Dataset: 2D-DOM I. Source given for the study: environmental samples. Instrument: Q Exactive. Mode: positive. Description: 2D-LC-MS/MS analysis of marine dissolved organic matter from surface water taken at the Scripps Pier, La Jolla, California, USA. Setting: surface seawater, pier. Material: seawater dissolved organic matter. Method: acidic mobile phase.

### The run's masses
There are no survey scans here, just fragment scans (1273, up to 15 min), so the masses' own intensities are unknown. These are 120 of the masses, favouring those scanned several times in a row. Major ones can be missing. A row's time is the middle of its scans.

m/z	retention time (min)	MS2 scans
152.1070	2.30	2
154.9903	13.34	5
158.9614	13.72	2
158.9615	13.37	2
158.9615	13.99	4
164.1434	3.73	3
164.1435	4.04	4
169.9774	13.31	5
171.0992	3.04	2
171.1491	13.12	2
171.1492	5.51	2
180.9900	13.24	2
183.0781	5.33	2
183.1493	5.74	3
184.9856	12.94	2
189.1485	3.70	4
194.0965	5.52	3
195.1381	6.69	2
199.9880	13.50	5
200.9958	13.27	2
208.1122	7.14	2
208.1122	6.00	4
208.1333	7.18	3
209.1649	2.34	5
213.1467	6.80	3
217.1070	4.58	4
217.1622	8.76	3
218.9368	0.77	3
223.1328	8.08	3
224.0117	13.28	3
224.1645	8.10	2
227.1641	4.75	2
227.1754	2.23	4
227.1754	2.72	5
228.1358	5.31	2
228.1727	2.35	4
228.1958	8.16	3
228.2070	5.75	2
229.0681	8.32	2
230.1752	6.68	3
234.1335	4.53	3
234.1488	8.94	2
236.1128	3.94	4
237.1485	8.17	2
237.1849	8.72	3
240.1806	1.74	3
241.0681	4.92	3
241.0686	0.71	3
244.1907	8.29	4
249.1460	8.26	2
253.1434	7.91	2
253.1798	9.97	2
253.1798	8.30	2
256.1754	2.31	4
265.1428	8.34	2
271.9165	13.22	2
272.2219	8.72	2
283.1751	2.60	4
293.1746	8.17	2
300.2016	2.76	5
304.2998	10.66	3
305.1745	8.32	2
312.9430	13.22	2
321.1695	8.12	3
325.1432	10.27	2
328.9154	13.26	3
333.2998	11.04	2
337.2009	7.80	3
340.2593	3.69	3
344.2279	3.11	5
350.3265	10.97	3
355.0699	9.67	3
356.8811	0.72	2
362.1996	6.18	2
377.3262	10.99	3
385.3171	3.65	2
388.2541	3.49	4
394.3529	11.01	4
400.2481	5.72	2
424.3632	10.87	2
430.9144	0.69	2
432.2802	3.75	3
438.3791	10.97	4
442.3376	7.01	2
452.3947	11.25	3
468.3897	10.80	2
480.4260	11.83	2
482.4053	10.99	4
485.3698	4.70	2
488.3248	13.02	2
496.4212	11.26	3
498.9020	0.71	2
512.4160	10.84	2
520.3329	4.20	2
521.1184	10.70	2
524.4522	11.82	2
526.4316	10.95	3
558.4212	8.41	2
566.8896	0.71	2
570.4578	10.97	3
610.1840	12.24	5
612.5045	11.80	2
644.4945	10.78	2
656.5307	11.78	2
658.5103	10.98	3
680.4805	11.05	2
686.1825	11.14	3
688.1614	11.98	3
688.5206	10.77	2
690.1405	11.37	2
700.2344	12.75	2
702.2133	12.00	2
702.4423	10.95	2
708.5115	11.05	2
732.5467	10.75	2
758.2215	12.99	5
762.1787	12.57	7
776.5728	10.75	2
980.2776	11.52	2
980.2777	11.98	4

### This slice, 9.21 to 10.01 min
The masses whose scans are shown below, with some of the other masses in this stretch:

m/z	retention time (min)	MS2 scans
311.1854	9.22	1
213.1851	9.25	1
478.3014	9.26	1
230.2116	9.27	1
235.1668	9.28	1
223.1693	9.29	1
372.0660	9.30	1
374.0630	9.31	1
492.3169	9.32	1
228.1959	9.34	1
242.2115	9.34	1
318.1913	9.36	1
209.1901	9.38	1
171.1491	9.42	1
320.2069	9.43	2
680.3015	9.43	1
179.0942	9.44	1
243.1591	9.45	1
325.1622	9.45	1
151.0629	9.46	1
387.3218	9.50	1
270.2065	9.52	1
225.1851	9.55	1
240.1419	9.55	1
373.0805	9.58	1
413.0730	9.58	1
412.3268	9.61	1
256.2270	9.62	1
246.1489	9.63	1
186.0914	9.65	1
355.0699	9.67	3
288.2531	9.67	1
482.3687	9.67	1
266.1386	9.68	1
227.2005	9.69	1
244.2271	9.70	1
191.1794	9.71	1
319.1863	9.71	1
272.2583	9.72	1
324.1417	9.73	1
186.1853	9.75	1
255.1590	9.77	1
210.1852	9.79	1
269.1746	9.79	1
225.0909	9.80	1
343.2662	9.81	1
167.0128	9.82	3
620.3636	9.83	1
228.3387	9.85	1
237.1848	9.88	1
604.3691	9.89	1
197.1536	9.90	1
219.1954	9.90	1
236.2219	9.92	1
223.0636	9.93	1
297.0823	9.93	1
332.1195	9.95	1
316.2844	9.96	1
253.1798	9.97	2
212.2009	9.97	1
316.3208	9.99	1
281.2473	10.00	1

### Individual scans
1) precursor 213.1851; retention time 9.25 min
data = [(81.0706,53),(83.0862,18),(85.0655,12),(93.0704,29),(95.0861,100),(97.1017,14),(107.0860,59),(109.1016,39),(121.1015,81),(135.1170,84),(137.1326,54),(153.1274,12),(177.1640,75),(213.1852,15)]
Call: Likely formula C13H24O2 ([M+H]+, ion C13H25O2+). Estimated probability 0.90.
Fragment ions: 213.1852: C13H25O2+ (precursor); 177.1640: C13H21+ loss of 2 H2O; 153.1274: C10H17O+ loss of C3H8O; 137.1326: C10H17+ loss of C3H8O2; 135.1170: C10H15+; 109.1016: C8H13+ loss of C5H12O2; 107.0860: C8H11+; 97.1017: C7H13+ loss of C6H12O2; 95.0861: C7H11+ loss of C6H14O2; 93.0704: C7H9+; 85.0655: C5H9O+ loss of C8H16O; 83.0862: C6H11+ loss of C7H14O2; 81.0706: C6H9+ loss of C7H16O2

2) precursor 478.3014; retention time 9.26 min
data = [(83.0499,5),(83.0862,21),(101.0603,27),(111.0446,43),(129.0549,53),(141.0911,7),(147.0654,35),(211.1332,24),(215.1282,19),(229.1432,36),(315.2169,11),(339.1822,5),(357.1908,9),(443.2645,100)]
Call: Likely formula C23H40O9 ([M+NH4]+, ion C23H44NO9+). Estimated probability 0.94.
Fragment ions: 443.2645: C23H39O8+ loss of H2O + NH3; 315.2169: C17H31O5+ loss of C6H13NO4; 229.1432: C12H21O4+; 215.1282: C11H19O4+; 211.1332: C12H19O3+; 147.0654: C6H11O4+; 141.0911: C8H13O2+; 129.0549: C6H9O3+; 111.0446: C6H7O2+; 101.0603: C5H9O2+; 83.0862: C6H11+; 83.0499: C5H7O+

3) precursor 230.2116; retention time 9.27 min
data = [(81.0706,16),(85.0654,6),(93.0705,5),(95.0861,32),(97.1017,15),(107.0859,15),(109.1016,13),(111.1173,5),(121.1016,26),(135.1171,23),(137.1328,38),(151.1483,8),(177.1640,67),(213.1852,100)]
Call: Elutes with scan 1, and the two masses fit one molecule, C13H24O2, as [M+H]+ there and [M+NH4]+ here. The ion is then C13H28NO2+.
Fragment ions: 213.1852: C13H25O2+ loss of NH3; 177.1640: C13H21+ loss of 2 H2O + NH3; 151.1483: C11H19+; 137.1328: C10H17+; 135.1171: C10H15+; 121.1016: C9H13+; 111.1173: C8H15+ loss of C5H13NO2; 109.1016: C8H13+; 107.0859: C8H11+; 97.1017: C7H13+ loss of C6H15NO2; 95.0861: C7H11+; 93.0705: C7H9+; 85.0654: C5H9O+ loss of C8H19NO; 81.0706: C6H9+

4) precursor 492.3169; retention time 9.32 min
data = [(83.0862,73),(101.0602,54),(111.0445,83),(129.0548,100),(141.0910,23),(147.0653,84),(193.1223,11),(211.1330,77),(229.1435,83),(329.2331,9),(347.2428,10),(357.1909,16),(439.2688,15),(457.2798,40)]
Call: Likely formula C24H42O9 ([M+NH4]+, ion C24H46NO9+). Estimated probability 0.98.
Fragment ions: 457.2798: C24H41O8+ loss of H2O + NH3; 347.2428: C18H35O6+ loss of C6H11NO3; 329.2331: C18H33O5+ loss of C6H13NO4; 229.1435: C12H21O4+; 211.1330: C12H19O3+; 193.1223: C12H17O2+; 147.0653: C6H11O4+; 141.0910: C8H13O2+; 129.0548: C6H9O3+; 111.0445: C6H7O2+; 101.0602: C5H9O2+; 83.0862: C6H11+
Chance of each structure for C24H42O9 [M+NH4]+: O=C(O)CCCCC(=O)OCCCCCCOC(=O)CCCCC(=O)OCCCCCCO (in silico) (15%); other (85%)

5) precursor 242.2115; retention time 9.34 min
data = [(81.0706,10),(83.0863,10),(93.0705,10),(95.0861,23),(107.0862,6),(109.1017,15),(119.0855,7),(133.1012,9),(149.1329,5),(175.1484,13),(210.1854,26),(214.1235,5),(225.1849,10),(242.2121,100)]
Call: Composition C14H28NO2+; not identified further. Estimated probability 1.00.
Fragment ions: 242.2121: C14H28NO2+ (precursor); 225.1849: C14H25O2+ loss of NH3; 210.1854: C13H24NO+ loss of CH4O; 175.1484: C13H19+; 149.1329: C11H17+; 133.1012: C10H13+; 119.0855: C9H11+; 109.1017: C8H13+ loss of C6H15NO2; 107.0862: C8H11+; 95.0861: C7H11+ loss of C7H17NO2; 93.0705: C7H9+; 83.0863: C6H11+ loss of C8H17NO2; 81.0706: C6H9+ loss of C8H19NO2

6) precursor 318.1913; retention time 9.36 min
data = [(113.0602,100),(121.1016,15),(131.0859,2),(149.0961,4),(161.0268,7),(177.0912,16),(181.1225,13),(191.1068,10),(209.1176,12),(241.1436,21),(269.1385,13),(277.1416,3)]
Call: Likely formula C15H24O6 ([M+NH4]+, ion C15H28NO6+). Estimated probability 0.92.
Fragment ions: 269.1385: C14H21O5+; 241.1436: C13H21O4+ loss of C2H7NO2; 209.1176: C12H17O3+; 191.1068: C12H15O2+; 181.1225: C11H17O2+ loss of C4H11NO4; 149.0961: C10H13O+; 121.1016: C9H13+ loss of C6H15NO6; 113.0602: C6H9O2+
Chance of each structure for C15H24O6 [M+NH4]+: 2-[2-(2-prop-2-enoyloxypropoxy)propoxy]propyl prop-2-enoate, C=CC(=O)OCC(C)OCC(C)OCC(C)OC(=O)C=C (7%); C=C(C)C(=O)OCCOCCCOCCOC(=O)C(=C)C (4%); other (89%)

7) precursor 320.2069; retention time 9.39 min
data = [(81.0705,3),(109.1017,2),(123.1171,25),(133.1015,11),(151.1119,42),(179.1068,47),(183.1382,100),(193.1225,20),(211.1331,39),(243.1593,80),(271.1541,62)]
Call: Composition C15H30NO6+; not identified further. Estimated probability 1.00.
Fragment ions: 271.1541: C14H23O5+; 243.1593: C13H23O4+ loss of C2H7NO2; 211.1331: C12H19O3+; 193.1225: C12H17O2+; 183.1382: C11H19O2+ loss of C4H11NO4; 151.1119: C10H15O+; 133.1015: C10H13+; 123.1171: C9H15+ loss of C6H15NO6

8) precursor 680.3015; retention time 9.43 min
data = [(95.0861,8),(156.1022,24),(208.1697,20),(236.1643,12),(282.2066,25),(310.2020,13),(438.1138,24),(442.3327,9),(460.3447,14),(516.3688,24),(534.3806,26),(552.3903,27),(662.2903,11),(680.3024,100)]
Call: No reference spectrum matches. Formula: undetermined. By mass alone: 156.1022 C8H14NO2+, 95.0861 C7H11+.

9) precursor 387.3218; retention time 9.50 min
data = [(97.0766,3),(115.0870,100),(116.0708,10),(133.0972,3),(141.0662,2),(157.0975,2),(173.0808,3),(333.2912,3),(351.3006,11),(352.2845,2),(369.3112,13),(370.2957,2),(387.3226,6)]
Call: [M+H]+ of C21H42N2O4; a weak lead is 3-hydroxyhexadecanoyl ornithine, CCCCCCCCCCCCCC(O)CC(=O)NC(CCCN)C(=O)O or something close to it. Estimated probability 0.62. Class: Carboxylic acids and derivatives.
Fragment ions: 387.3226: C21H43N2O4+ (precursor); 369.3112: C21H41N2O3+ loss of H2O; 351.3006: C21H39N2O2+ loss of 2 H2O; 116.0708: C5H10NO2+; 115.0870: C5H11N2O+

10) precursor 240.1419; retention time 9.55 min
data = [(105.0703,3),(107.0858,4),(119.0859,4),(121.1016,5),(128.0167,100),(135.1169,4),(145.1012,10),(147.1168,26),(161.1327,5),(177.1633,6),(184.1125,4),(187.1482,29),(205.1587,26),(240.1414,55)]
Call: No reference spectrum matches. Formula candidates: C13H22NOS+ 0.28. By mass alone: 161.1327 C12H17+, 147.1168 C11H15+, 121.1016 C9H13+.

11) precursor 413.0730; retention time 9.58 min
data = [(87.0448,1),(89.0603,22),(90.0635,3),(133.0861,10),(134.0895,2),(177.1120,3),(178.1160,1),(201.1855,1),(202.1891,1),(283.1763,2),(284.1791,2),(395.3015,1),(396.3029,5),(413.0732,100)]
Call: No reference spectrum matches. Formula: undetermined. By mass alone: 133.0861 C6H13O3+, 89.0603 C4H9O2+. Commonly read as 133.0861 (polyethylene glycol unit), 89.0603 (polyethylene glycol unit), though other structures fit.

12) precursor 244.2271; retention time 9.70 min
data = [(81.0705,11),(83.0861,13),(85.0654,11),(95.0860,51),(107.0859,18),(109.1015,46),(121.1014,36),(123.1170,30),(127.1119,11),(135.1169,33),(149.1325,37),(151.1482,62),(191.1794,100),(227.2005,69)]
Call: Composition C14H30NO2+; not identified further. Estimated probability 1.00.
Fragment ions: 227.2005: C14H27O2+ loss of NH3; 191.1794: C14H23+ loss of 2 H2O + NH3; 151.1482: C11H19+; 149.1325: C11H17+; 127.1119: C8H15O+ loss of C6H15NO; 123.1170: C9H15+; 121.1014: C9H13+; 109.1015: C8H13+; 107.0859: C8H11+; 95.0860: C7H11+; 85.0654: C5H9O+ loss of C9H21NO; 83.0861: C6H11+ loss of C8H19NO2; 81.0705: C6H9+

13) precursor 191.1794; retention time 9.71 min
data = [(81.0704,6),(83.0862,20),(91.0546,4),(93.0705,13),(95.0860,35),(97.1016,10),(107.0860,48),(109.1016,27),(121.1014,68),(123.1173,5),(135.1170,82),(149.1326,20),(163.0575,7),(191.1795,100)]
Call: Composition C14H23+; not identified further. Estimated probability 1.00.
Fragment ions: 191.1795: C14H23+ (precursor); 149.1326: C11H17+ loss of C3H6; 135.1170: C10H15+ loss of C4H8; 123.1173: C9H15+ loss of C5H8; 121.1014: C9H13+ loss of C5H10; 109.1016: C8H13+ loss of C6H10; 107.0860: C8H11+ loss of C6H12; 97.1016: C7H13+ loss of C7H10; 95.0860: C7H11+ loss of C7H12; 93.0705: C7H9+ loss of C7H14; 91.0546: C7H7+ loss of C7H16; 83.0862: C6H11+ loss of C8H12; 81.0704: C6H9+ loss of C8H14

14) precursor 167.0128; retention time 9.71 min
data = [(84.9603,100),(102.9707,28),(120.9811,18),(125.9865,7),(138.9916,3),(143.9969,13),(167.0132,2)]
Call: Likely inorganic or metal-containing ion. Estimated probability 0.80.

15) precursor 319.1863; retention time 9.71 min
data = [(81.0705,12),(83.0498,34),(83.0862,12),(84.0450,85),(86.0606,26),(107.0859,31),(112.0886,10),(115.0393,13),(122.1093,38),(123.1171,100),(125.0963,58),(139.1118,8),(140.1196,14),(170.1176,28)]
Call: Ion formula probably C14H27N2O6+. Another ion of the same compound would help confirm this. Estimated probability 0.67.
Fragment ions: 170.1176: C9H16NO2+ loss of C5H11NO4; 139.1118: C9H15O+ loss of C5H12N2O5; 125.0963: C8H13O+ loss of C6H14N2O5; 123.1171: C9H15+ loss of C5H12N2O6; 115.0393: C5H7O3+; 107.0859: C8H11+; 86.0606: C4H8NO+; 84.0450: C4H6NO+; 83.0862: C6H11+; 83.0498: C5H7O+; 81.0705: C6H9+

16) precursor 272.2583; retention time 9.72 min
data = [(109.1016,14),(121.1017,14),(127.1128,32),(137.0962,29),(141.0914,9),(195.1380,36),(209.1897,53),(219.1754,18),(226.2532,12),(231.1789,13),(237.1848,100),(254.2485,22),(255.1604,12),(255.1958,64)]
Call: Composition C16H34NO2+; not identified further.

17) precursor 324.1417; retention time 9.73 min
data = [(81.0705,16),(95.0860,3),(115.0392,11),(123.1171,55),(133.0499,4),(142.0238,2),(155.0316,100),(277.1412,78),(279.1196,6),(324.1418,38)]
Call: Likely formula C14H23NO6 ([M+Na]+, ion C14H23NNaO6+). Estimated probability 0.97. Class: Fatty Acyls.
Fragment ions: 324.1418: C14H23NNaO6+ (precursor); 155.0316: C5H8NaO4+ loss of C9H15NO2; 123.1171: C9H15+; 115.0392: C5H7O3+; 81.0705: C6H9+

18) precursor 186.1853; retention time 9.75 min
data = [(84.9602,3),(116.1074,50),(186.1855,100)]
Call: Likely formula C11H23NO ([M+H]+, ion C11H24NO+). Estimated probability 0.90.
Fragment ions: 186.1855: C11H24NO+ (precursor); 116.1074: C6H14NO+ loss of C5H10

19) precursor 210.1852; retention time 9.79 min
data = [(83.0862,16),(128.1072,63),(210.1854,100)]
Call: Likely formula C13H23NO ([M+H]+, ion C13H24NO+). Estimated probability 0.86.
Fragment ions: 210.1854: C13H24NO+ (precursor); 128.1072: C7H14NO+ loss of C6H10; 83.0862: C6H11+ loss of C7H13NO

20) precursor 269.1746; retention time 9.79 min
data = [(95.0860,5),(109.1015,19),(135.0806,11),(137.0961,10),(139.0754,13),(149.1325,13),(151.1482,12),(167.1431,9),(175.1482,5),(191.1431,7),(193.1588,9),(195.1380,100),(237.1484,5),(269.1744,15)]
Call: Likely formula C15H24O4 ([M+H]+, ion C15H25O4+). Estimated probability 0.91.
Fragment ions: 269.1744: C15H25O4+ (precursor); 237.1484: C14H21O3+ loss of CH4O; 195.1380: C12H19O2+ loss of C3H6O2; 193.1588: C13H21O+ loss of C2H4O3; 191.1431: C13H19O+ loss of C2H6O3; 175.1482: C13H19+ loss of C2H6O4; 167.1431: C11H19O+ loss of C4H6O3; 151.1482: C11H19+ loss of C4H6O4; 149.1325: C11H17+ loss of C4H8O4; 139.0754: C8H11O2+ loss of C7H14O2; 137.0961: C9H13O+ loss of C6H12O3; 135.0806: C9H11O+ loss of C6H14O3; 109.1015: C8H13+ loss of C7H12O4; 95.0860: C7H11+ loss of C8H14O4

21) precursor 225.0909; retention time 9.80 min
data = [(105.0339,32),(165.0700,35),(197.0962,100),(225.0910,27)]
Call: Composition C15H13O2+; not identified further. Estimated probability 1.00.
Fragment ions: 225.0910: C15H13O2+ (precursor); 197.0962: C14H13O+ loss of CO; 165.0700: C13H9+ loss of C2H4O2; 105.0339: C7H5O+ loss of C8H8O

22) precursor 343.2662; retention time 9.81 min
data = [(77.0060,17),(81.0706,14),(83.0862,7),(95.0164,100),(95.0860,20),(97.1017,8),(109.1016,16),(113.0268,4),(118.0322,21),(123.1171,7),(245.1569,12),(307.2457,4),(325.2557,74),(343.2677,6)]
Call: Likely formula C20H38O2S ([M+H]+, ion C20H39O2S+). Estimated probability 0.75.
Fragment ions: 343.2677: C20H39O2S+ (precursor); 307.2457: C20H35S+ loss of 2 H2O; 245.1569: C13H25O2S+ loss of C7H14; 123.1171: C9H15+; 109.1016: C8H13+; 97.1017: C7H13+; 95.0860: C7H11+; 95.0164: C2H7O2S+; 83.0862: C6H11+; 81.0706: C6H9+; 77.0060: C2H5OS+
Chance of each structure for C20H38O2S [M+H]+: CCCCCC=CCC=CCCCCCCCCS(=O)CCO (in silico) (18%); other (82%)

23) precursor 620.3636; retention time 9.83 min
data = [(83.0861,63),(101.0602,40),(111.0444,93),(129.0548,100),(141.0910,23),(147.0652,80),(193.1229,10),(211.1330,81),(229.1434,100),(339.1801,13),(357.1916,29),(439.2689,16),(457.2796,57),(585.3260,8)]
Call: Likely formula C30H50O12 ([M+NH4]+, ion C30H54NO12+). Estimated probability 0.82.
Fragment ions: 457.2796: C24H41O8+ loss of C6H13NO4; 439.2689: C24H39O7+ loss of C6H15NO5; 357.1916: C18H29O7+; 339.1801: C18H27O6+; 229.1434: C12H21O4+; 211.1330: C12H19O3+; 193.1229: C12H17O2+; 147.0652: C6H11O4+; 141.0910: C8H13O2+; 129.0548: C6H9O3+; 111.0444: C6H7O2+; 101.0602: C5H9O2+; 83.0861: C6H11+
Chance of each structure for C30H50O12 [M+NH4]+: O=C(O)CCCCC(=O)OCCCCCCOC(=O)CCCCC(=O)OCCCCCCOC(=O)CCCCC(=O)O (in silico) (21%); other (79%)

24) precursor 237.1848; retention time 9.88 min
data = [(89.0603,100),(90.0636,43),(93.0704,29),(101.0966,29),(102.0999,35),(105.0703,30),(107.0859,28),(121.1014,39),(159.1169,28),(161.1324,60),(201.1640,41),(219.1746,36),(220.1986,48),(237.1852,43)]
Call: Likely formula C15H24O2 ([M+H]+, ion C15H25O2+). Estimated probability 0.98.
Fragment ions: 237.1852: C15H25O2+ (precursor); 219.1746: C15H23O+ loss of H2O; 201.1640: C15H21+ loss of 2 H2O; 161.1324: C12H17+ loss of C3H8O2; 159.1169: C12H15+; 121.1014: C9H13+ loss of C6H12O2; 107.0859: C8H11+ loss of C7H14O2; 105.0703: C8H9+ loss of C7H16O2; 101.0966: C6H13O+ loss of C9H12O; 93.0704: C7H9+ loss of C8H16O2

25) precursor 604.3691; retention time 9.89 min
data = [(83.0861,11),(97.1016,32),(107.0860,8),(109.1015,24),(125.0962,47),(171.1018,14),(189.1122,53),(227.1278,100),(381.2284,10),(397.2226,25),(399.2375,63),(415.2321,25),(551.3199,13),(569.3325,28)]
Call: Ion formula probably C30H54NO11+.
Fragment ions: 569.3325: C30H49O10+ loss of H2O + NH3; 399.2375: C21H35O7+; 397.2226: C21H33O7+; 381.2284: C21H33O6+; 227.1278: C12H19O4+; 189.1122: C9H17O4+; 171.1018: C9H15O3+; 125.0962: C8H13O+; 109.1015: C8H13+; 107.0860: C8H11+; 97.1016: C7H13+; 83.0861: C6H11+

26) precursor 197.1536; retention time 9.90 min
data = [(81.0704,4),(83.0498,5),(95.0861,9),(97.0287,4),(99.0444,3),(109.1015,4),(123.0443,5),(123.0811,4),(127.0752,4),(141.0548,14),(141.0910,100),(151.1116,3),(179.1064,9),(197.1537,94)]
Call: Composition C12H21O2+; not identified further. Estimated probability 1.00.
Fragment ions: 197.1537: C12H21O2+ (precursor); 141.0910: C8H13O2+ loss of C4H8; 109.1015: C8H13+ loss of C4H8O2; 95.0861: C7H11+ loss of C5H10O2; 83.0498: C5H7O+ loss of C7H14O

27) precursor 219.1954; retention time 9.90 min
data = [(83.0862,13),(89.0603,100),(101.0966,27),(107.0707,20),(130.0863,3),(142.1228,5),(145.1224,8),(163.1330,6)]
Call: Composition C12H27O3+; not identified further. Estimated probability 1.00.
Fragment ions: 163.1330: C8H19O3+ loss of C4H8; 145.1224: C8H17O2+ loss of C4H10O; 107.0707: C4H11O3+ loss of C8H16; 101.0966: C6H13O+ loss of C6H14O2; 83.0862: C6H11+

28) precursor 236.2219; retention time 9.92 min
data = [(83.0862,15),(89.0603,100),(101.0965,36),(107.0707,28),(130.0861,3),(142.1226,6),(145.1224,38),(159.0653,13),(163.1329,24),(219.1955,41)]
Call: [M+NH4]+ of C12H26O3, probably 1-[2-(2-butoxyethoxy)ethoxy]butane, CCCCOCCOCCOCCCC. Estimated probability 0.80.
Fragment ions: 219.1955: C12H27O3+ loss of NH3; 163.1329: C8H19O3+ loss of C4H11N; 107.0707: C4H11O3+ loss of C8H19N; 101.0965: C6H13O+; 83.0862: C6H11+
Chance of each structure for C12H26O3 [M+NH4]+: 1-[2-(2-butoxyethoxy)ethoxy]butane, CCCCOCCOCCOCCCC (80%); other (20%)

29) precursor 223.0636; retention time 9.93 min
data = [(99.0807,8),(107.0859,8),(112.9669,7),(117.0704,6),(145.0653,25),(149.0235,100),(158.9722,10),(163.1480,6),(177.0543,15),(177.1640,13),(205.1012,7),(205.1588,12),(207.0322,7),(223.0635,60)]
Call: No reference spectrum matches. Formula: undetermined. By mass alone: 117.0704 C9H9+, 107.0859 C8H11+, 99.0807 C6H11O+.

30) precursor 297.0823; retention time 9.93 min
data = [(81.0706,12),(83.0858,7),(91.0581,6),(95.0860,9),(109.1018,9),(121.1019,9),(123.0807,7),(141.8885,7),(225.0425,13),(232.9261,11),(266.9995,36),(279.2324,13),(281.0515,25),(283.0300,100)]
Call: Reads as iron adduct ion (FeC10H25O4S+). Estimated probability 0.68.

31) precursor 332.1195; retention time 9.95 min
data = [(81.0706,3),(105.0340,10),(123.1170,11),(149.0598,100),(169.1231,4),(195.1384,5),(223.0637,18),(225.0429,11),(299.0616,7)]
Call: Likely siloxane background ion. Estimated probability 0.95.

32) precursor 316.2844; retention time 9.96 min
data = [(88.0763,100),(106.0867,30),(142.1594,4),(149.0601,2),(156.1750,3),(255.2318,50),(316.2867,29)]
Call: Likely N,N-bis(2-hydroxyethyl)tetradecanamide, CCCCCCCCCCCCCC(=O)N(CCO)CCO or a close isomer (C18H37NO3, [M+H]+). Estimated probability 0.71.
Fragment ions: 316.2867: C18H38NO3+ (precursor); 255.2318: C16H31O2+ loss of C2H7NO; 142.1594: C9H20N+ loss of C9H18O3; 106.0867: C4H12NO2+; 88.0763: C4H10NO+

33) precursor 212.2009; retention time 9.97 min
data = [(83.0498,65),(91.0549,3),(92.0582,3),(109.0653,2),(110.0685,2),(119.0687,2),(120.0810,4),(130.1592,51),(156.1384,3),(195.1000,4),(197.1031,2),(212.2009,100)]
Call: Likely formula C13H25NO ([M+H]+, ion C13H26NO+). Estimated probability 0.99.
Fragment ions: 212.2009: C13H26NO+ (precursor); 156.1384: C9H18NO+ loss of C4H8; 130.1592: C8H20N+ loss of C5H6O; 91.0549: C7H7+; 83.0498: C5H7O+ loss of C8H19N
Chance of each structure for C13H25NO [M+H]+: CCCCCCCCNC(=O)C=C(C)C (in silico) (19%); N,N-dibutyl-3-methylbut-2-enamide, CCCCN(CCCC)C(=O)C=C(C)C (3%); other (78%)

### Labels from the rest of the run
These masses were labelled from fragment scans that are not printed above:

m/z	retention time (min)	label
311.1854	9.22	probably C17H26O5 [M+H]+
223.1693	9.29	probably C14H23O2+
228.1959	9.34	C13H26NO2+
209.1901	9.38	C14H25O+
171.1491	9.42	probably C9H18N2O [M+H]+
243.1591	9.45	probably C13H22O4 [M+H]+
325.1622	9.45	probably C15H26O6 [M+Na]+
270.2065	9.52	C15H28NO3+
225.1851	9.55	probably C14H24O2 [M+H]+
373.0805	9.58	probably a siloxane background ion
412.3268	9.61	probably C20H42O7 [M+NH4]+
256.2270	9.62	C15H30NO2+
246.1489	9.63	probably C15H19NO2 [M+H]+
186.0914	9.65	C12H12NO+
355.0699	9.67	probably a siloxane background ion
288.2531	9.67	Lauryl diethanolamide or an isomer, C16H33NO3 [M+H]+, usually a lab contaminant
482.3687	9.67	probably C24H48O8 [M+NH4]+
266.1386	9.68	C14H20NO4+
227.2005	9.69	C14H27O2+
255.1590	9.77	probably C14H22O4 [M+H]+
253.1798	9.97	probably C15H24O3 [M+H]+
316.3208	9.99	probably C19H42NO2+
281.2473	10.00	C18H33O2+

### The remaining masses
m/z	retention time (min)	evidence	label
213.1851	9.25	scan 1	probably C13H24O2 [M+H]+
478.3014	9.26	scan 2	probably C23H40O9 [M+NH4]+
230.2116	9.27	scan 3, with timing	probably [M+NH4]+ of the molecule that gives 213.1851 (C13H24O2)
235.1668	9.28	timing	probably [M+Na]+ of the molecule that gives 213.1851 (C13H24O2)
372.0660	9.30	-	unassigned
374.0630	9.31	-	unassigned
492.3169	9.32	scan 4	probably C24H42O9 [M+NH4]+
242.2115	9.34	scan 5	C14H28NO2+
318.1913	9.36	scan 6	probably C15H24O6 [M+NH4]+
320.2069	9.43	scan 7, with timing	probably [M+NH4]+ of the molecule that gives 325.1622 (C15H26O6)
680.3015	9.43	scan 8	unassigned
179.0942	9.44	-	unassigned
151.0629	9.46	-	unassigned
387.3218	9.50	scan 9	tentatively 3-hydroxyhexadecanoyl ornithine or an isomer, C21H42N2O4 [M+H]+
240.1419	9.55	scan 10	unassigned
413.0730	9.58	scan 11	unassigned
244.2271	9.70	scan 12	C14H30NO2+
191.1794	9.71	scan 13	C14H23+
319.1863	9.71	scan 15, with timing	probably [M+NH4]+ of the molecule that gives 324.1417 (C14H23NO6)
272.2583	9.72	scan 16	probably C16H34NO2+
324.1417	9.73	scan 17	probably C14H23NO6 [M+Na]+
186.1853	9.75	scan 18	probably C11H23NO [M+H]+
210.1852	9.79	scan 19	probably C13H23NO [M+H]+
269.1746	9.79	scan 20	probably C15H24O4 [M+H]+
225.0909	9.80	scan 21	C15H13O2+
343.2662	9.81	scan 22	probably C20H38O2S [M+H]+
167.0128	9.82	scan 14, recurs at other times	probably an inorganic or metal-containing ion (perhaps background, or a peak's tail)
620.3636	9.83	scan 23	probably C30H50O12 [M+NH4]+
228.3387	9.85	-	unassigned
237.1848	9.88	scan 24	probably C15H24O2 [M+H]+
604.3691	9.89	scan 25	tentatively C30H54NO11+
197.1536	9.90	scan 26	C12H21O2+
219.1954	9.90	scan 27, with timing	probably [M+H]+ of the molecule that gives 236.2219 (likely 1-[2-(2-butoxyethoxy)ethoxy]butane), usually a lab contaminant
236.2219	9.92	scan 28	likely 1-[2-(2-butoxyethoxy)ethoxy]butane, C12H26O3 [M+NH4]+, usually a lab contaminant
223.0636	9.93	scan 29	unassigned
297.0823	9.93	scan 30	probably an iron adduct ion
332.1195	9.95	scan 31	probably a siloxane background ion
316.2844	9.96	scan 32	likely N,N-bis(2-hydroxyethyl)tetradecanamide or an isomer, C18H37NO3 [M+H]+, usually a lab contaminant
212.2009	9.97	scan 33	probably C13H25NO [M+H]+

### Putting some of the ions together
- At 9.25 min, 3 masses probably come from one molecule, C13H24O2: 213.1851 [M+H]+, 235.1668 [M+Na]+ and 230.2116 [M+NH4]+.
- At 9.45 min, 2 masses probably come from one molecule, C15H26O6: 325.1622 [M+Na]+ and 320.2069 [M+NH4]+.
- At 9.73 min, 2 masses probably come from one molecule, C14H23NO6: 324.1417 [M+Na]+ and 319.1863 [M+NH4]+.
- At 9.92 min, 2 masses probably come from one molecule, likely 1-[2-(2-butoxyethoxy)ethoxy]butane (C12H26O3), usually a lab contaminant: 236.2219 [M+NH4]+ and 219.1954 [M+H]+.